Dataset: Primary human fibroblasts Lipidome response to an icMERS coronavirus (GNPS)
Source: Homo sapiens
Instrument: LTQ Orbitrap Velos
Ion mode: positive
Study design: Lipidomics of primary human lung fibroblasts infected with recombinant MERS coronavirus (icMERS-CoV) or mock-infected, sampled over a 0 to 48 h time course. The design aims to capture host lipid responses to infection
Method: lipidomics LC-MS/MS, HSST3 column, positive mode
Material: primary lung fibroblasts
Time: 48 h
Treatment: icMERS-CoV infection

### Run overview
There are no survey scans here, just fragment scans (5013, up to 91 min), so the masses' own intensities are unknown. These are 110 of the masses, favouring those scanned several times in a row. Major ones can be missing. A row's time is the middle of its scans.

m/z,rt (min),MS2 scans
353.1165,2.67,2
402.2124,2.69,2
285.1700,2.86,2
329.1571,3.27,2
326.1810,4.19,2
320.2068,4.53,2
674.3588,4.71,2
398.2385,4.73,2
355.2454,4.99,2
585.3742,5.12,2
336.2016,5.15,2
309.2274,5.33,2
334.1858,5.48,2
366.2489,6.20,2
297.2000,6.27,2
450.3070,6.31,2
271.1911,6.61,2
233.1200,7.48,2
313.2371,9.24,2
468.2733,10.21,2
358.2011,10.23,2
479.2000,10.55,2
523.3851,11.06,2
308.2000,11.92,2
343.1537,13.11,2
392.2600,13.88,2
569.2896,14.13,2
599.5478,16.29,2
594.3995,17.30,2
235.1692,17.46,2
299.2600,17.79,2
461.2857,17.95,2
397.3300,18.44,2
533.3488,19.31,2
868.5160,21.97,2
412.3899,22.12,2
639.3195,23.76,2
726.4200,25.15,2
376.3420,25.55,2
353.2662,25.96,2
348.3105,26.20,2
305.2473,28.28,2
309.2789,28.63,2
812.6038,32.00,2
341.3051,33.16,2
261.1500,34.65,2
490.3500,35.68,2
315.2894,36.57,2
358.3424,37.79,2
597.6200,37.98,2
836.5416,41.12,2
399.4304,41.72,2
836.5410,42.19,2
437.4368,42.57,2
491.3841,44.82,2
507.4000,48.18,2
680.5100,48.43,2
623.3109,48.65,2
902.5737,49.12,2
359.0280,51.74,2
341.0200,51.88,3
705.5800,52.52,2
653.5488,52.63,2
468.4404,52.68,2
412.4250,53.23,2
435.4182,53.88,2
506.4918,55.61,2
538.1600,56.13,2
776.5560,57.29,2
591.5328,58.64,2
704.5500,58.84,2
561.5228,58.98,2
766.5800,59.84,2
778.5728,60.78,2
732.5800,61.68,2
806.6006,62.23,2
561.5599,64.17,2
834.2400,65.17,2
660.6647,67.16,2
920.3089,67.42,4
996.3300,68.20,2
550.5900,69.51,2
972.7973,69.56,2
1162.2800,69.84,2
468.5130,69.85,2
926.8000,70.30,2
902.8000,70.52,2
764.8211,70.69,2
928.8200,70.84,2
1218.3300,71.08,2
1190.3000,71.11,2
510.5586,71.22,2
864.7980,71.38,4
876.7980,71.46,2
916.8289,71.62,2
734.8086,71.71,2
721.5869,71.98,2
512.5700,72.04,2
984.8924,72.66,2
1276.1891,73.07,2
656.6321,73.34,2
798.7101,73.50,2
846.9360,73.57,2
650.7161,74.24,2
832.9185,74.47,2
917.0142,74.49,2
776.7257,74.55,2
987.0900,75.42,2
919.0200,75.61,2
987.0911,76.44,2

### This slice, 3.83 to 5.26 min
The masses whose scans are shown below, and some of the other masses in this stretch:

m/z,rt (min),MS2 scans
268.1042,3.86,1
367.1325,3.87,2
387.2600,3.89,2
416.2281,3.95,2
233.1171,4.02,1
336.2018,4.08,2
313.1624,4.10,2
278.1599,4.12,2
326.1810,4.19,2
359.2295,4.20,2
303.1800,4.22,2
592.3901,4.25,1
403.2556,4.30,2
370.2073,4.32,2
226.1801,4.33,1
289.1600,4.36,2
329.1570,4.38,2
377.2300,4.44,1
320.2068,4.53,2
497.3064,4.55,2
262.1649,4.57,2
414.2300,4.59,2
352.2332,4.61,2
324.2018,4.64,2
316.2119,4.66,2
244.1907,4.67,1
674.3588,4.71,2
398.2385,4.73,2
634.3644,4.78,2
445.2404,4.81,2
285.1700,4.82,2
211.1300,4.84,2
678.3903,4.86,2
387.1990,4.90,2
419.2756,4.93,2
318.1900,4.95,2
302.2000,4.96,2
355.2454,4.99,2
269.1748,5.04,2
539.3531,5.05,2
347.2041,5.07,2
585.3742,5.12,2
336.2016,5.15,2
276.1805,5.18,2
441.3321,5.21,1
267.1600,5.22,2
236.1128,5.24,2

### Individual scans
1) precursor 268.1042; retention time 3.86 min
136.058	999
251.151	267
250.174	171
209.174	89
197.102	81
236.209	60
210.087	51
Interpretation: Ion formula probably C10H14N5O4+.
Peaks:
  m/z 210.087 C9H12N3O3+ (CH2N2O lost)
  m/z 197.102 C8H13N4O2+ (C2HNO2 lost)

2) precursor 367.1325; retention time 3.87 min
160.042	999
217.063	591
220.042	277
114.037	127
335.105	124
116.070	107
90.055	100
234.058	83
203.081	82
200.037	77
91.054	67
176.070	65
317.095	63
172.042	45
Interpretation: [M+H]+ of C17H22N2O5S; a weak lead is COC(=O)C(NC(=O)Cc1ccccc1)C1NC(C(=O)O)C(C)(C)S1 or something close to it. Likely class: Carboxylic acids and derivatives.
Ranked candidates for C17H22N2O5S [M+H]+:
  COC(=O)C(NC(=O)Cc1ccccc1)C1NC(C(=O)O)C(C)(C)S1 (42%)
  not listed (58%)
Peaks:
  m/z 335.105 C16H19N2O4S+ (CH4O lost)
  m/z 317.095 C16H17N2O3S+
  m/z 234.058 C12H12NO2S+
  m/z 220.042 C11H10NO2S+
  m/z 203.081 C11H11N2O2+
  m/z 200.037 C8H10NO3S+
  m/z 176.070 C10H10NO2+
  m/z 172.042 C7H10NO2S+
  m/z 160.042 C6H10NO2S+
  m/z 116.070 C5H10NO2+
  m/z 114.037 C5H8NS+
  m/z 91.054 C7H7+
  m/z 90.055 C3H8NO2+

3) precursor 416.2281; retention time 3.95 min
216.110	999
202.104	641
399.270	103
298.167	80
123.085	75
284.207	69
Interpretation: Ion formula C20H34NO8+; adduct and structure open. A better scan would help confirm this. Much of the strong signal is not assigned to this ion.

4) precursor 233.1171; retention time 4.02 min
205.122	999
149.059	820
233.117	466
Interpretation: Ion formula C14H17O3+; adduct and structure open. Likely class: Organooxygen compounds.
Peaks:
  m/z 233.117 precursor
  m/z 205.122 C13H17O2+ (CO lost)
  m/z 149.059 C9H9O2+ (C5H8O lost)

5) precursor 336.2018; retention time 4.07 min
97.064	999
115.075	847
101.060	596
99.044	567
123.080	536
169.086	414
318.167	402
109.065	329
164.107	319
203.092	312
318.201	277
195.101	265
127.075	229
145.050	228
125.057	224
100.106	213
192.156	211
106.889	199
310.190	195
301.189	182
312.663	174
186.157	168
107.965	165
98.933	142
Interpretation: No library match. Tentative formulas, best first: C15H30NO7+, score 0.33.

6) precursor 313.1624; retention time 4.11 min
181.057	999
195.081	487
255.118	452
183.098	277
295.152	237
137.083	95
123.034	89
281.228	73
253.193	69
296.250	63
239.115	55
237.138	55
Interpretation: Ion formula probably C14H26NaO6+. A better scan would help confirm this. Much of the strong signal is not assigned to this ion.

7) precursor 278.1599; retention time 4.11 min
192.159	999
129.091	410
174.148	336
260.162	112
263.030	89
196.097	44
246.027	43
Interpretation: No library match. Tentative formulas, best first: C12H24NO6+, score 0.55. Assuming C12H24NO6+: fragment formulas: 196.097 C10H14NO3+, 192.159 C9H22NO3+, 174.148 C9H20NO2+, 129.091 C7H13O2+. Mass differences fit C3H2O3 to 192.159.

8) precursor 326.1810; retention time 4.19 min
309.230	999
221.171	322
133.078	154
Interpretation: Ion formula C13H28NO8+; adduct and structure open. A better scan would help confirm this. Much of the strong signal is not assigned to this ion.

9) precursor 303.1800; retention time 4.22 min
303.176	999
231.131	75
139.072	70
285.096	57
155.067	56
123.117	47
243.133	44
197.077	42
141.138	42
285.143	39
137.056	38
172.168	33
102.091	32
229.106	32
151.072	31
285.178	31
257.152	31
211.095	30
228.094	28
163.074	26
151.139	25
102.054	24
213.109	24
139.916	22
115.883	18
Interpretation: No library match. Formula: undetermined. Mass differences fit C6H12O6 to 123.117. Fragments with one fitting formula: 141.138 C8H17N2+, 123.117 C9H15+, 102.054 C4H8NO2+.

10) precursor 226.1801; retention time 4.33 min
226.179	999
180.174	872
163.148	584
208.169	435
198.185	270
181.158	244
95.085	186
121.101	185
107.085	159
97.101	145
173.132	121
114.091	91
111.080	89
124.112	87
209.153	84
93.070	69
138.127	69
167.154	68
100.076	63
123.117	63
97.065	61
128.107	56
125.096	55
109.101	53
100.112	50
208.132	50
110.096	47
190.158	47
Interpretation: Ion formula C13H24NO2+; adduct and structure open.
Peaks:
  m/z 226.179 precursor
  m/z 209.153 C13H21O2+ (NH3 lost)
  m/z 208.169 C13H22NO+ (H2O lost)
  m/z 198.185 C12H24NO+ (CO lost)
  m/z 190.158 C13H20N+ (2 H2O lost)
  m/z 181.158 C12H21O+ (CH3NO lost)
  m/z 180.174 C12H22N+ (CH2O2 lost)
  m/z 173.132 C13H17+ (2 H2O + NH3 lost)
  m/z 163.148 C12H19+ (CH5NO2 lost)
  m/z 138.127 C9H16N+ (C4H8O2 lost)
  m/z 128.107 C7H14NO+ (C6H10O lost)
  m/z 125.096 C8H13O+
  m/z 124.112 C8H14N+
  m/z 123.117 C9H15+
  m/z 121.101 C9H13+
  m/z 114.091 C6H12NO+
  m/z 111.080 C7H11O+
  m/z 110.096 C7H12N+
  m/z 109.101 C8H13+
  m/z 107.085 C8H11+
  m/z 100.112 C6H14N+
  m/z 100.076 C5H10NO+
  m/z 97.101 C7H13+
  m/z 97.065 C6H9O+
  m/z 95.085 C7H11+
  m/z 93.070 C7H9+

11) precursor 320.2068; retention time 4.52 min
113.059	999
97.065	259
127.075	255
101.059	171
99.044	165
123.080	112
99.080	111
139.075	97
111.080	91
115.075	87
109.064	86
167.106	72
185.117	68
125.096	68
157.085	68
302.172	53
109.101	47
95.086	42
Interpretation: Ion C15H30NO6+, likely [M+NH4]+ of C15H26O6; structure open.
Ranked candidates for C15H26O6 [M+NH4]+:
  CC1(C)OCC(C2OC(C)(C)OC2C2COC(C)(C)O2)O1 (21%)
  not listed (79%)
Peaks:
  m/z 185.117 C10H17O3+
  m/z 167.106 C10H15O2+
  m/z 157.085 C8H13O3+
  m/z 139.075 C8H11O2+
  m/z 127.075 C7H11O2+
  m/z 125.096 C8H13O+
  m/z 123.080 C8H11O+
  m/z 115.075 C6H11O2+
  m/z 113.059 C6H9O2+
  m/z 111.080 C7H11O+
  m/z 109.101 C8H13+
  m/z 109.064 C7H9O+
  m/z 101.059 C5H9O2+
  m/z 99.080 C6H11O+
  m/z 99.044 C5H7O2+
  m/z 97.065 C6H9O+
  m/z 95.086 C7H11+

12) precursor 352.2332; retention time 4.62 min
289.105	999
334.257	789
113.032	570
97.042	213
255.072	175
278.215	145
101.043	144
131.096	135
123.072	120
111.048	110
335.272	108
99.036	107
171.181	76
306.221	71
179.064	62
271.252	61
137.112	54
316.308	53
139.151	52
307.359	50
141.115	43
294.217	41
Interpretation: Ion formula C16H34NO7+; adduct and structure open. A better scan would help confirm this. Much of the strong signal is not assigned to this ion.

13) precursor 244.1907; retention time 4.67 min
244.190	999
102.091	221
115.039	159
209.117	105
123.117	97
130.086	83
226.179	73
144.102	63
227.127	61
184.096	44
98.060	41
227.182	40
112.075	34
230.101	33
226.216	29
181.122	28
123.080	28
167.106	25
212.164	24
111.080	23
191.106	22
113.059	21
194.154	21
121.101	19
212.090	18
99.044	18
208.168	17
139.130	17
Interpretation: Ion C13H26NO3+, likely [M+H]+ of C13H25NO3; structure open.
Peaks:
  m/z 244.190 precursor
  m/z 226.179 C13H24NO2+ (H2O lost)
  m/z 212.164 C12H22NO2+ (CH4O lost)
  m/z 208.168 C13H22NO+ (2 H2O lost)
  m/z 194.154 C12H20NO+
  m/z 181.122 C11H17O2+
  m/z 167.106 C10H15O2+
  m/z 144.102 C7H14NO2+
  m/z 130.086 C6H12NO2+
  m/z 123.117 C9H15+
  m/z 123.080 C8H11O+
  m/z 121.101 C9H13+
  m/z 115.039 C5H7O3+
  m/z 113.059 C6H9O2+
  m/z 112.075 C6H10NO+
  m/z 111.080 C7H11O+
  m/z 102.091 C5H12NO+
  m/z 99.044 C5H7O2+
  m/z 98.060 C5H8NO+

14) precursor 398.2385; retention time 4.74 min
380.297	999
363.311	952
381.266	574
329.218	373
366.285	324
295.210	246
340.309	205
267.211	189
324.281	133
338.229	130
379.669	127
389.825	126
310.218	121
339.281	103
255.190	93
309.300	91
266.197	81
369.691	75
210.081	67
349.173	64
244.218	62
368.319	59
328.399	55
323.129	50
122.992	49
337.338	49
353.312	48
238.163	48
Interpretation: Ion formula probably C17H36NO9+. Another ion of the same compound would help confirm this. Much of the strong signal is not assigned to this ion.

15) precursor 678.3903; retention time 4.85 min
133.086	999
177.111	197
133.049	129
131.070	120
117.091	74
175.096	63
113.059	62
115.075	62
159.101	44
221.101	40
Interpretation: Ion C29H60NO16+, likely [M+NH4]+ of C29H56O16; structure open.
Ranked candidates for C29H56O16 [M+NH4]+:
  C=COCCOCCOCCOCCOCCOCCOCCOCCOCCOCCOCCOCCOCCOC(=O)O (in silico) (7%)
  CC(C)(C)OC(=O)COCCOCCOCCOCCOCCOCCOCCOCCOCCOCCOCCOC(=O)O (in silico) (5%)
  not listed (88%)
Peaks:
  m/z 221.101 C9H17O6+
  m/z 177.111 C8H17O4+
  m/z 175.096 C8H15O4+
  m/z 159.101 C8H15O3+
  m/z 133.086 C6H13O3+
  m/z 133.049 C5H9O4+
  m/z 131.070 C6H11O3+
  m/z 117.091 C6H13O2+
  m/z 115.075 C6H11O2+
  m/z 113.059 C6H9O2+

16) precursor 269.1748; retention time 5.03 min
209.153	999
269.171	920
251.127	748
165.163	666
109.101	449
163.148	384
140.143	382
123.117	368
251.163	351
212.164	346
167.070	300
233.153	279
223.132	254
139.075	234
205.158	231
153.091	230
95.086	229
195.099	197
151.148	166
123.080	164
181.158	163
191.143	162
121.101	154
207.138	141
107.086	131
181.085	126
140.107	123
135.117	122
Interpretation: Ion formula C15H25O4+; adduct and structure open.
Peaks:
  m/z 269.171 precursor
  m/z 251.163 C15H23O3+ (H2O lost)
  m/z 233.153 C15H21O2+ (2 H2O lost)
  m/z 223.132 C13H19O3+ (C2H6O lost)
  m/z 209.153 C13H21O2+ (C2H4O2 lost)
  m/z 207.138 C13H19O2+ (C2H6O2 lost)
  m/z 205.158 C14H21O+ (CH2O2 + H2O lost)
  m/z 191.143 C13H19O+ (C2H6O3 lost)
  m/z 181.158 C12H21O+ (C3H4O3 lost)
  m/z 181.085 C10H13O3+ (C5H12O lost)
  m/z 167.070 C9H11O3+
  m/z 165.163 C12H21+
  m/z 163.148 C12H19+
  m/z 153.091 C9H13O2+
  m/z 151.148 C11H19+
  m/z 139.075 C8H11O2+
  m/z 135.117 C10H15+
  m/z 123.117 C9H15+
  m/z 123.080 C8H11O+
  m/z 121.101 C9H13+
  m/z 109.101 C8H13+
  m/z 107.086 C8H11+
  m/z 95.086 C7H11+

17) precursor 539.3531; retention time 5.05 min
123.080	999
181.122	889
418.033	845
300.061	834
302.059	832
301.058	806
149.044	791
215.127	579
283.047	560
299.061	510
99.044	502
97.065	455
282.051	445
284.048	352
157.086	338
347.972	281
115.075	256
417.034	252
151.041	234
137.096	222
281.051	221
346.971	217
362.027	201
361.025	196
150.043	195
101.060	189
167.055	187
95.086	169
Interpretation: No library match. Formula: undetermined. Fragments with one fitting formula: 95.086 C7H11+.

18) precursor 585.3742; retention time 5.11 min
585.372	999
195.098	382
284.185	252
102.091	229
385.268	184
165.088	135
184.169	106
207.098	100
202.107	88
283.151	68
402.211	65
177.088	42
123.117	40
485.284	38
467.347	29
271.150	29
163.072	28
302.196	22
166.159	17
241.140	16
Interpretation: Ion formula probably C30H53N2O9+.
Peaks:
  m/z 585.372 precursor
  m/z 485.284 C24H41N2O8+
  m/z 467.347 C26H47N2O5+
  m/z 402.211 C19H32NO8+
  m/z 385.268 C20H37N2O5+
  m/z 302.196 C15H28NO5+
  m/z 284.185 C15H26NO4+
  m/z 283.151 C10H23N2O7+
  m/z 271.150 C9H23N2O7+
  m/z 241.140 C8H21N2O6+
  m/z 207.098 C7H15N2O5+
  m/z 202.107 C9H16NO4+
  m/z 195.098 C6H15N2O5+
  m/z 184.169 C11H22NO+
  m/z 177.088 C6H13N2O4+
  m/z 166.159 C11H20N+
  m/z 165.088 C5H13N2O4+
  m/z 163.072 C5H11N2O4+
  m/z 123.117 C9H15+
  m/z 102.091 C5H12NO+

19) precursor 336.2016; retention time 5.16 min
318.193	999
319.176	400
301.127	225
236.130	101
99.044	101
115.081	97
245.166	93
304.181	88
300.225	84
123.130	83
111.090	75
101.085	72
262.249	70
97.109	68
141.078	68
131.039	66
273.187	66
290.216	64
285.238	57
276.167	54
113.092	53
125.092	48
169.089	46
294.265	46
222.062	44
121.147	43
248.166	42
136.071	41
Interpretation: Ion formula probably C16H26N5O3+.
Peaks:
  m/z 319.176 C16H23N4O3+ (NH3 lost)
  m/z 318.193 C16H24N5O2+ (H2O lost)
  m/z 245.166 C15H21N2O+ (CH5N3O2 lost)
  m/z 222.062 C8H8N5O3+
  m/z 136.071 C3H10N3O3+
  m/z 99.044 C5H7O2+

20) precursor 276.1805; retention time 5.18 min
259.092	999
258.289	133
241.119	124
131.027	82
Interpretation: Ion formula C13H26NO5+; adduct and structure open. Another ion of the same compound would help confirm this. Much of the strong signal is not assigned to this ion.

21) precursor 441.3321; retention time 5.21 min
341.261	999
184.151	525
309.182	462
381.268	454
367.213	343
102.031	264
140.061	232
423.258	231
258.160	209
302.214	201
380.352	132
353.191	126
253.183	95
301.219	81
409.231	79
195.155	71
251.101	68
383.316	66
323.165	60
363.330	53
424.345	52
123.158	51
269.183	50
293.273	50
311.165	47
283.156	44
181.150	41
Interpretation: Ion formula probably C24H45N2O5+. A better scan would help confirm this.

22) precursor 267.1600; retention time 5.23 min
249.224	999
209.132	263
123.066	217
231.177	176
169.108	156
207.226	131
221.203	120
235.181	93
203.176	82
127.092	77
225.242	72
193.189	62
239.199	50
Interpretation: Ion formula C15H23O4+; adduct and structure open. A better scan would help confirm this. Much of the strong signal is not assigned to this ion.

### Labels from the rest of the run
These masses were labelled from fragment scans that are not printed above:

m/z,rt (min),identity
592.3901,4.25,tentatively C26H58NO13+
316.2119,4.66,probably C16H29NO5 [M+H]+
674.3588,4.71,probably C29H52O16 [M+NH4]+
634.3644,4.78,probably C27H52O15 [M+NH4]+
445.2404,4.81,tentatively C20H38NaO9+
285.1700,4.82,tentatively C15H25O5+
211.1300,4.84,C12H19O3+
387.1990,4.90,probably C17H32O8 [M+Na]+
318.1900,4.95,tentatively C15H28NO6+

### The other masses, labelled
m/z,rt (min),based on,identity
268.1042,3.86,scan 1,tentatively C10H14N5O4+
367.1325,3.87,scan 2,"tentatively COC(=O)C(NC(=O)Cc1ccccc1)C1NC(C(=O)O)C(C)(C)S1 or an isomer, C17H22N2O5S [M+H]+"
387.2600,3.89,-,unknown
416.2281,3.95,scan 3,probably C20H34NO8+ (the spectrum may be mixed)
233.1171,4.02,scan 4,C14H17O3+
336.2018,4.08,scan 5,unknown
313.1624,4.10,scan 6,tentatively C14H26NaO6+ (the spectrum may be mixed)
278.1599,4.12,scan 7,unknown
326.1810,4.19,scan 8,probably C13H28NO8+ (the spectrum may be mixed)
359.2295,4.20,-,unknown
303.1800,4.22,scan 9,unknown
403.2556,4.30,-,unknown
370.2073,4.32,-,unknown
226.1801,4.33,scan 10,C13H24NO2+
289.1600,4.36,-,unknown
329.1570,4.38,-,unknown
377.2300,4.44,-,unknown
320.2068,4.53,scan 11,probably C15H26O6 [M+NH4]+
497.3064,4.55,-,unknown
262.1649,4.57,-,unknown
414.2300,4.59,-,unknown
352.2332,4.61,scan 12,probably C16H34NO7+ (the spectrum may be mixed)
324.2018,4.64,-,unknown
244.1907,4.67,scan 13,probably C13H25NO3 [M+H]+
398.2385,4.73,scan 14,tentatively C17H36NO9+ (the spectrum may be mixed)
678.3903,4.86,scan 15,probably C29H56O16 [M+NH4]+
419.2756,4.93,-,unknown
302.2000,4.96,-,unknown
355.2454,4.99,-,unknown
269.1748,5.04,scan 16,C15H25O4+
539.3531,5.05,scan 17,unknown
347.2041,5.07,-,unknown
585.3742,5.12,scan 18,tentatively C30H53N2O9+
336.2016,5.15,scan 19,tentatively C16H26N5O3+
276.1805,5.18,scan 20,probably C13H26NO5+ (the spectrum may be mixed)
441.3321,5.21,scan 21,tentatively C24H45N2O5+
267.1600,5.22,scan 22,probably C15H23O4+ (the spectrum may be mixed)
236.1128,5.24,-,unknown